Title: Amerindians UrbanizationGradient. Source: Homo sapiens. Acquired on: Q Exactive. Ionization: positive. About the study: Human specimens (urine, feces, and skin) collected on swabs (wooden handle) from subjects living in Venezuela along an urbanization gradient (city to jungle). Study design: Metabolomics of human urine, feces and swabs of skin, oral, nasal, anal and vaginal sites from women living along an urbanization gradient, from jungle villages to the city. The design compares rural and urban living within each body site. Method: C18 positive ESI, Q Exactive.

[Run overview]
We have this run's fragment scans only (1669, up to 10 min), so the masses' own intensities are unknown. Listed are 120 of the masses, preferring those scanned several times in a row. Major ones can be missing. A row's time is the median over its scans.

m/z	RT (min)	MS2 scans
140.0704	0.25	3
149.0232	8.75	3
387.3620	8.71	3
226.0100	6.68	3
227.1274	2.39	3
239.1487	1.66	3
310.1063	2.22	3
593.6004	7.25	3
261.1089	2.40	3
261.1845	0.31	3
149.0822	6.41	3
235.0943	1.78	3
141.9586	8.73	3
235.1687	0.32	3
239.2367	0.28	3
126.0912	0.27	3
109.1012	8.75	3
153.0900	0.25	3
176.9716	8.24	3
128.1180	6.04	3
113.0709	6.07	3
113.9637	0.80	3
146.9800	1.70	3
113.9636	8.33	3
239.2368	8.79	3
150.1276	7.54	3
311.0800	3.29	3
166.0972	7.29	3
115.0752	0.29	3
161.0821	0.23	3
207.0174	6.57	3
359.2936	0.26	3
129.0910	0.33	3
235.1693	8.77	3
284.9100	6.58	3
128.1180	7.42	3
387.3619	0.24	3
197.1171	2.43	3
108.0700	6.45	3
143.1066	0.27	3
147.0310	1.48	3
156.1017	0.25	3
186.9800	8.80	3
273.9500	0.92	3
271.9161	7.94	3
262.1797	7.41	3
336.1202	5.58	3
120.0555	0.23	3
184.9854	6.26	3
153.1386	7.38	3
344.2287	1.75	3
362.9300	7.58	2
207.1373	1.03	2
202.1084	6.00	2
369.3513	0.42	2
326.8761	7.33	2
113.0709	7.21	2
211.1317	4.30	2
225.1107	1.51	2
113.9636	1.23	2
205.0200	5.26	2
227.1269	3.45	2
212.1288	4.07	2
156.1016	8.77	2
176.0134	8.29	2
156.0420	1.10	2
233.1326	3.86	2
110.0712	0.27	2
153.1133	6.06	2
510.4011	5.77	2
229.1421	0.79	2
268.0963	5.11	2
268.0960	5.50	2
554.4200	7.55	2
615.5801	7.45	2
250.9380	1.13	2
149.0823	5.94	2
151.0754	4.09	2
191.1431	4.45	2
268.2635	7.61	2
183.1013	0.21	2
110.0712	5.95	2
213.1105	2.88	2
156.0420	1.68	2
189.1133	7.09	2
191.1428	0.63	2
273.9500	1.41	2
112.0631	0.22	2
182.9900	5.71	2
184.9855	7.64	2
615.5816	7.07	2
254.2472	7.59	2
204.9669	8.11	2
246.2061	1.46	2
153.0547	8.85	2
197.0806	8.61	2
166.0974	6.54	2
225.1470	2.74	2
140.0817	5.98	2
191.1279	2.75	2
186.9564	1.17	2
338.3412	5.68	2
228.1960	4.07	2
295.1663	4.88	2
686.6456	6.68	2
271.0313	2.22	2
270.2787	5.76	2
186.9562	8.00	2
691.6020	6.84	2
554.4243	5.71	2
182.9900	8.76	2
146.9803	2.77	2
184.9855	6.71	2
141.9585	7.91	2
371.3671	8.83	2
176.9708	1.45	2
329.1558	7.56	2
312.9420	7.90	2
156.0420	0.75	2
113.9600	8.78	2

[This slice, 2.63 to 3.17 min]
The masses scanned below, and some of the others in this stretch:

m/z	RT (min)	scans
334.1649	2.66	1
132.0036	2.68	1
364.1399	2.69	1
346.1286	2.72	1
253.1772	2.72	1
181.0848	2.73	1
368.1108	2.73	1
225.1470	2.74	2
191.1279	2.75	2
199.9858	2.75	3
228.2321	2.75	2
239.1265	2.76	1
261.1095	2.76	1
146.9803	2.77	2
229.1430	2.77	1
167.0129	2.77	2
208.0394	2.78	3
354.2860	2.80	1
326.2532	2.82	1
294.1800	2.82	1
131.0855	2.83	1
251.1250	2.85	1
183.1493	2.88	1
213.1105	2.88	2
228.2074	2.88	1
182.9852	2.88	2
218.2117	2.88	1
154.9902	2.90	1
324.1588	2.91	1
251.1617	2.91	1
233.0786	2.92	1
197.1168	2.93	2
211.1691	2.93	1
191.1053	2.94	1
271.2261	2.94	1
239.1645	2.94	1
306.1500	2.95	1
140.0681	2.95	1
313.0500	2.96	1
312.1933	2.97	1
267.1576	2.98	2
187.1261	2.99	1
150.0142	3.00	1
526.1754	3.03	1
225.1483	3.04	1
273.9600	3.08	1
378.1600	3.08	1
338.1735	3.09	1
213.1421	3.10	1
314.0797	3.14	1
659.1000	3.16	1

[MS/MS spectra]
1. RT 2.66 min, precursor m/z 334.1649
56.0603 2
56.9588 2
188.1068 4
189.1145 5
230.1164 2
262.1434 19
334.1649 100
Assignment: Likely formula C18H23NO5 ([M+H]+, ion C18H24NO5+).
Peak formulas, by exact mass:
  334.1649 precursor
  262.1434 C15H20NO3+ (loss of C3H4O2)
  189.1145 C12H15NO+•
  188.1068 C12H14NO+

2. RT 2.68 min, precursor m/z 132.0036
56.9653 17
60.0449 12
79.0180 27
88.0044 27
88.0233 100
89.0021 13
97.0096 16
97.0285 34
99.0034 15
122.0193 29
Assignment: Not annotated.

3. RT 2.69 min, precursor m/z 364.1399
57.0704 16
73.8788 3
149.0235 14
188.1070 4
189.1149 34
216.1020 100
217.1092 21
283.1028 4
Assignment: Formula candidates: C18H22NO7+ 0.48. Low-mass fragments fit 57.0704 C4H9+.

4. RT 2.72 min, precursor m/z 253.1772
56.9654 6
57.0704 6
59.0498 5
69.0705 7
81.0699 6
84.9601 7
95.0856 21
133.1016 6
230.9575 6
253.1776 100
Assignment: Low-mass fragments fit 69.0705 C5H9+, 59.0498 C3H7O+, 57.0704 C4H9+.

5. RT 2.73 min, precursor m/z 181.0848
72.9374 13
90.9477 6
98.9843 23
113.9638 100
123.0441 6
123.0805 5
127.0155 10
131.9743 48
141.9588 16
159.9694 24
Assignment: Tentative composition C10H13O3+. This scan alone may not settle the call. Much of the strong signal is not assigned to this ion.

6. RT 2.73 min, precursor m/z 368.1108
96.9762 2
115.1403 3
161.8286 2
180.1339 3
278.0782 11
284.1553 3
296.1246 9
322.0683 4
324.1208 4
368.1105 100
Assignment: Neutral losses: CO2 to 324.1208, C2H6O to 322.0683.

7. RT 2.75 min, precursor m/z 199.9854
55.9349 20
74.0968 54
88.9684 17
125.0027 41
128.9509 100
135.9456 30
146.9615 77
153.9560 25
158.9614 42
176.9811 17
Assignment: Reads as inorganic or metal-containing ion.

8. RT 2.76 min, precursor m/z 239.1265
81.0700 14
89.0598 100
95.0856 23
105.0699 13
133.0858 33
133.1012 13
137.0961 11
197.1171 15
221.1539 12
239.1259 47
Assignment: Likely formula C13H18O4 ([M+H]+, ion C13H19O4+). This scan alone may not settle the call.
Peak formulas, by exact mass:
  239.1259 precursor
  197.1171 C11H17O3+ (loss of C2H2O)
  137.0961 C9H13O+
  133.1012 C10H13+
  133.0858 C6H13O3+
  105.0699 C8H9+
  95.0856 C7H11+
  89.0598 C4H9O2+
  81.0700 C6H9+

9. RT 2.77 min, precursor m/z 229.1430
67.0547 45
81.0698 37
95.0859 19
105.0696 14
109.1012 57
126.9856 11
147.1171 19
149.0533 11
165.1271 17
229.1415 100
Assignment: Likely formula C12H20O4 ([M+H]+, ion C12H21O4+).
Peak formulas, by exact mass:
  229.1415 precursor
  165.1271 C11H17O+ (loss of CH2O2 + H2O)
  147.1171 C11H15+
  109.1012 C8H13+
  105.0696 C8H9+
  95.0859 C7H11+
  81.0698 C6H9+
  67.0547 C5H7+

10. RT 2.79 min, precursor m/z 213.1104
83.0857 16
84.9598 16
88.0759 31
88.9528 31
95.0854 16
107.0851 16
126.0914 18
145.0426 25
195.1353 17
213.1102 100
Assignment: Tentative composition C9H18NaO4+. This spectrum alone may not be enough to confirm it.

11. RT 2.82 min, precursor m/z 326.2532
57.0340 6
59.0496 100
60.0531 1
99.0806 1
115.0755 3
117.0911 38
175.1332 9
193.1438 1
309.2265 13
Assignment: [M+NH4]+ of C15H32O6, probably PPG (5), CC(O)COC(C)COC(C)COC(C)COC(C)CO. Class: Organooxygen compounds.
Peak formulas, by exact mass:
  309.2265 C15H33O6+ (loss of NH3)
  175.1332 C9H19O3+
  117.0911 C6H13O2+
  59.0496 C3H7O+
  57.0340 C3H5O+
Candidates for C15H32O6 [M+NH4]+, with the chance of each:
  PPG (5), CC(O)COC(C)COC(C)COC(C)COC(C)CO 71%
  OCCCOCCCOCCCOCCCOCCCO 9%
  CC(O)COCC(C)OC(C)COCC(C)OC(C)CO 3%
  none of these 17%

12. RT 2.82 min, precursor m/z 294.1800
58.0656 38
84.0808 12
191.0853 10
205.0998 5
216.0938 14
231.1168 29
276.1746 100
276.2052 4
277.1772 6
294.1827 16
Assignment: Low-mass fragments fit 84.0808 C5H10N+, 58.0656 C3H8N+.

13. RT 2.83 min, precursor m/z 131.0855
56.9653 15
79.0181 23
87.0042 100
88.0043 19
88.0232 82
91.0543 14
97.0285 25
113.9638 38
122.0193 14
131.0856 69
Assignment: Tentative composition C10H11+. This scan alone may not settle the call. Much of the strong signal is not assigned to this ion.

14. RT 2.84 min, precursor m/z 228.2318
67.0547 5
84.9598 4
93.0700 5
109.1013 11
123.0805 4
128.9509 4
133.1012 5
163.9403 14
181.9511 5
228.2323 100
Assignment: Tentative composition C14H30NO+. This spectrum alone may not be enough to confirm it.

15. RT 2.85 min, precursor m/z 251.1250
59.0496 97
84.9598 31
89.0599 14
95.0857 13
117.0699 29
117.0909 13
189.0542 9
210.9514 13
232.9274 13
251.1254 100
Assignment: Elutes with scan 9, and the two masses fit one molecule, C12H20O4, as [M+H]+ there and [M+Na]+ here. That would make the ion C12H20NaO4+.
Peak formulas, by exact mass:
  251.1254 precursor
  117.0909 C6H13O2+
  117.0699 C9H9+
  95.0857 C7H11+
  89.0599 C4H9O2+
  59.0496 C3H7O+

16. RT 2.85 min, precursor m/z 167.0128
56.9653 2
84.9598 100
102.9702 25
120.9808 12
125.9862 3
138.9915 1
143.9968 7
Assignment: Reads as inorganic or metal-containing ion.

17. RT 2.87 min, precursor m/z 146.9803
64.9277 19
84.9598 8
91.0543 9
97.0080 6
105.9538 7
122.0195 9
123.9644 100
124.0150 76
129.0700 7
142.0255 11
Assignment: No annotation.

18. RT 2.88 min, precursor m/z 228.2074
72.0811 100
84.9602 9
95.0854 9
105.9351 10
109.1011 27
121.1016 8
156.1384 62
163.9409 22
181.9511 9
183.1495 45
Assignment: Tentative composition C12H26N3O+.
Peak formulas, by exact mass:
  183.1495 C10H19N2O+ (loss of C2H7N)
  156.1384 C9H18NO+ (loss of C3H8N2)
  121.1016 C9H13+
  109.1011 C8H13+
  95.0854 C7H11+
  72.0811 C4H10N+

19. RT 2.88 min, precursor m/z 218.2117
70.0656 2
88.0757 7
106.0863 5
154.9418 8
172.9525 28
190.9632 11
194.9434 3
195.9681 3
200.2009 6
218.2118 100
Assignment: The ion is C12H28NO2+.

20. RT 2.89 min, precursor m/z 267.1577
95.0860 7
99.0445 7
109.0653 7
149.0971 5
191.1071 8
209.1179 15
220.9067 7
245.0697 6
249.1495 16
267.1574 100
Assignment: Formula candidates: C15H23O4+ 0.88. Under C15H23O4+: assigned product ions: 249.1495 C15H21O3+, 209.1179 C12H17O3+, 191.1071 C12H15O2+, 149.0971 C10H13O+, 109.0653 C7H9O+, 99.0445 C5H7O2+, 95.0860 C7H11+.

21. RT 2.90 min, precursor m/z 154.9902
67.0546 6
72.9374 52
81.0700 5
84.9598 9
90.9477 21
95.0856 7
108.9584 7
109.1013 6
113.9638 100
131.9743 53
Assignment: Reads as inorganic or metal-containing ion.

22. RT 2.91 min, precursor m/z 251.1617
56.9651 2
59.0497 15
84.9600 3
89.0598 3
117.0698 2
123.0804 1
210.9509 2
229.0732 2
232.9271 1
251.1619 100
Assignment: Likely formula C13H24O3 ([M+Na]+, ion C13H24NaO3+). Another ion of the same compound would help confirm this.
Peak formulas, by exact mass:
  251.1619 precursor
  123.0804 C8H11O+
  117.0698 C9H9+
  59.0497 C3H7O+

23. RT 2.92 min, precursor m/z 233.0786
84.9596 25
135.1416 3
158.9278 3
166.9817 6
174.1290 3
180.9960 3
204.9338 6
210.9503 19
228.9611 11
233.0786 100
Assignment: Tentative composition C11H14NaO4+.

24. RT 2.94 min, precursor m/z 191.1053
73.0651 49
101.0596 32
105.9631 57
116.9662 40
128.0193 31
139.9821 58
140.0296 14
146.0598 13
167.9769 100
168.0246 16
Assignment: The ion is C12H15O2+. This scan alone may not settle the call. Much of the strong signal is not assigned to this ion.

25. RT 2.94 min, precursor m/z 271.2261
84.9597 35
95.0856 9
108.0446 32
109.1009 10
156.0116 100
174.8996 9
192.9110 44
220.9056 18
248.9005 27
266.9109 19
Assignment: Tentative composition C16H31O3+. This spectrum alone may not be enough to confirm it. Much of the strong signal is not assigned to this ion.

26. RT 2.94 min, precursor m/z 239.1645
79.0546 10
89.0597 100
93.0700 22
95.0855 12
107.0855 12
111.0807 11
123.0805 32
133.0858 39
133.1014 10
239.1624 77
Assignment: Formula candidates: C14H23O3+ 0.51. Under C14H23O3+: peaks explained: 133.1014 C10H13+, 123.0805 C8H11O+, 111.0807 C7H11O+, 107.0855 C8H11+, 95.0855 C7H11+, 93.0700 C7H9+, 79.0546 C6H7+.

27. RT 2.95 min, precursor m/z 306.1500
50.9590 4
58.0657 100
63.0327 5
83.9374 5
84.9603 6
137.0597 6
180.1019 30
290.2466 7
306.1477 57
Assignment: Tentative composition C20H20NO2+. Another ion of the same compound would help confirm this.
Peak formulas, by exact mass:
  306.1477 precursor
  180.1019 C10H14NO2+
  137.0597 C8H9O2+
  58.0657 C3H8N+

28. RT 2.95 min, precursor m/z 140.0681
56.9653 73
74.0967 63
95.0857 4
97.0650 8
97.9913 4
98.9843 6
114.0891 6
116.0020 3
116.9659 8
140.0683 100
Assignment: Unknown.

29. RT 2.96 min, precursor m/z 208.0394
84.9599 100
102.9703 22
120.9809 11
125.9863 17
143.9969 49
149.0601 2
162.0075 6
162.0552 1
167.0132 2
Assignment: Reads as calcium adduct ion (CaC7H10N3O2+).

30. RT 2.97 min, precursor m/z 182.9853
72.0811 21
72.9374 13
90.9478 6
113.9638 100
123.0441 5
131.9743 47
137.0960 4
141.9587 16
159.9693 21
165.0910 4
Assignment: Reads as iron adduct ion (FeC5H7N2O2+).

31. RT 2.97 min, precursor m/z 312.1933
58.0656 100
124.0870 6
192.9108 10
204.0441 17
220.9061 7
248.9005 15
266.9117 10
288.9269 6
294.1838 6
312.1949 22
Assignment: Likely formula C20H25NO2 ([M+H]+, ion C20H26NO2+).
Peak formulas, by exact mass:
  312.1949 precursor
  294.1838 C20H24NO+ (loss of H2O)
  58.0656 C3H8N+

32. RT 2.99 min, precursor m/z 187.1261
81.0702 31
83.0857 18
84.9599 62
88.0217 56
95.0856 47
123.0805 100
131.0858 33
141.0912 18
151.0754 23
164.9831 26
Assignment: Tentative composition C9H19N2S+. This spectrum alone may not be enough to confirm it. Much of the strong signal is not assigned to this ion.

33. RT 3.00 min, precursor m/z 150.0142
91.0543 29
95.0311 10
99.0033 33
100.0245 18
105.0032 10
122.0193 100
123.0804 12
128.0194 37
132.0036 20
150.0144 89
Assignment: Neutral losses: H2O to 132.0036, CO to 122.0193.

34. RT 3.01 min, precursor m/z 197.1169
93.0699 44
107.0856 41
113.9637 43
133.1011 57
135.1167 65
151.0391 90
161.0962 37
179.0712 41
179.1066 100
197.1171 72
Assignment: Tentative composition C11H17O3+.
Peak formulas, by exact mass:
  197.1171 precursor
  179.1066 C11H15O2+ (loss of H2O)
  161.0962 C11H13O+ (loss of 2 H2O)
  135.1167 C10H15+ (loss of CH2O3)
  133.1011 C10H13+ (loss of CH2O2 + H2O)
  107.0856 C8H11+ (loss of C3H6O3)
  93.0699 C7H9+
Candidates for C11H16O3 [M+H]+, with the chance of each:
  Loliolide, CC1(C)CC(O)CC2(C)OC(=O)C=C12 11%
  none of these 89%

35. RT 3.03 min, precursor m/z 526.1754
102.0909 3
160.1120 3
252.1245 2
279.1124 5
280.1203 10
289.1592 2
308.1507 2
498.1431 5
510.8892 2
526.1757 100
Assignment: Neutral losses: C2H4 to 498.1431. Low-mass fragments fit 160.1120 C11H14N+.

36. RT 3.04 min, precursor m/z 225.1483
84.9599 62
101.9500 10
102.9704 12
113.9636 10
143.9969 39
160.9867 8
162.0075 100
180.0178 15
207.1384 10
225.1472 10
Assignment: Tentative composition C13H21O3+. This scan alone may not settle the call. Much of the strong signal is not assigned to this ion.

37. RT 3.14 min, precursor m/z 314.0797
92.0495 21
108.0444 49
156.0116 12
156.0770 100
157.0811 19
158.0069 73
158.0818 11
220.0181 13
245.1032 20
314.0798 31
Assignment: Formula candidates: C12H16N3O5S+ 0.55. Top candidate: [M+H]+ of C12H15N3O5S. Under C12H16N3O5S+: peaks explained: 220.0181 C9H6N3O2S+, 158.0818 C7H12NO3+, 156.0770 C6H10N3O2+, 156.0116 C6H6NO2S+, 108.0444 C6H6NO+, 92.0495 C6H6N+.

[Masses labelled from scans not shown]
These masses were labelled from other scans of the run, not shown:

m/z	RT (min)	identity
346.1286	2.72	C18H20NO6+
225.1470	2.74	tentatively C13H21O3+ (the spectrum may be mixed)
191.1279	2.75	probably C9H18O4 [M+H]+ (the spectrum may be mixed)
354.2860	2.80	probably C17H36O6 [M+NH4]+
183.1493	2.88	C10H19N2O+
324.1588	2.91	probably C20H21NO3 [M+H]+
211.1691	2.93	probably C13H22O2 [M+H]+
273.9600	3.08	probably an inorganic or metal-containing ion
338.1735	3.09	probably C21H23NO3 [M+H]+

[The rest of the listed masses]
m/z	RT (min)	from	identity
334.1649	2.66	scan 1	probably C18H23NO5 [M+H]+
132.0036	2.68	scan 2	unknown
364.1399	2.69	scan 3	unknown
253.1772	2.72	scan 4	unknown
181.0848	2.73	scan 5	tentatively C10H13O3+ (the spectrum may be mixed)
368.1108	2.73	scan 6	unknown
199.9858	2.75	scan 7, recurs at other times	probably an inorganic or metal-containing ion (perhaps background, or a peak's tail)
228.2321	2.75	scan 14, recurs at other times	tentatively C14H30NO+ (perhaps background, or a peak's tail)
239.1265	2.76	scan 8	probably C13H18O4 [M+H]+
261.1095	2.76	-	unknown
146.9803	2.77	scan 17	unknown
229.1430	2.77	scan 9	probably C12H20O4 [M+H]+
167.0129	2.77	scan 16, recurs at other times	probably an inorganic or metal-containing ion (perhaps background, or a peak's tail)
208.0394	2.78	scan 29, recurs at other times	probably a calcium adduct ion (perhaps background, or a peak's tail)
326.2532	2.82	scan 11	likely PPG (5), C15H32O6 [M+NH4]+, usually a lab contaminant
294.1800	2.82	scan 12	unknown
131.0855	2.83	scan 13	tentatively C10H11+ (the spectrum may be mixed)
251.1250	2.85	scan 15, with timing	probably [M+Na]+ of the molecule that gives 229.1430 (C12H20O4)
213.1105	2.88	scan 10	tentatively C9H18NaO4+
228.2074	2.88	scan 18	tentatively C12H26N3O+
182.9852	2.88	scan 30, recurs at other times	probably an iron adduct ion (perhaps background, or a peak's tail)
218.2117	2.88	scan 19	probably C12H28NO2+
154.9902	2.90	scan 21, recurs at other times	probably an inorganic or metal-containing ion (perhaps background, or a peak's tail)
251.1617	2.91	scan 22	probably C13H24O3 [M+Na]+
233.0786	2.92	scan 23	tentatively C11H14NaO4+
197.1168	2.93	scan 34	tentatively C11H17O3+
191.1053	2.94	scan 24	probably C12H15O2+ (the spectrum may be mixed)
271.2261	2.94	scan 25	tentatively C16H31O3+ (the spectrum may be mixed)
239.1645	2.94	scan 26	unknown
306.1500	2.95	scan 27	tentatively C20H20NO2+
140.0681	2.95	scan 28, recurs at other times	unknown (perhaps background, or a peak's tail)
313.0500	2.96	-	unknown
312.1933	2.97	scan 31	probably C20H25NO2 [M+H]+
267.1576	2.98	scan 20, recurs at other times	unknown (perhaps background, or a peak's tail)
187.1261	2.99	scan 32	tentatively C9H19N2S+ (the spectrum may be mixed)
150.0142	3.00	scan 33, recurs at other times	unknown (perhaps background, or a peak's tail)
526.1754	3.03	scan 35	unknown
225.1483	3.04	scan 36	tentatively C13H21O3+ (the spectrum may be mixed)
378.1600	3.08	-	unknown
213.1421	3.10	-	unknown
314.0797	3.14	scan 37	unknown
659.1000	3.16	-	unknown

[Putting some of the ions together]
- At 2.77 min, 2 masses probably come from one molecule, C12H20O4: 229.1430 [M+H]+ and 251.1250 [M+Na]+.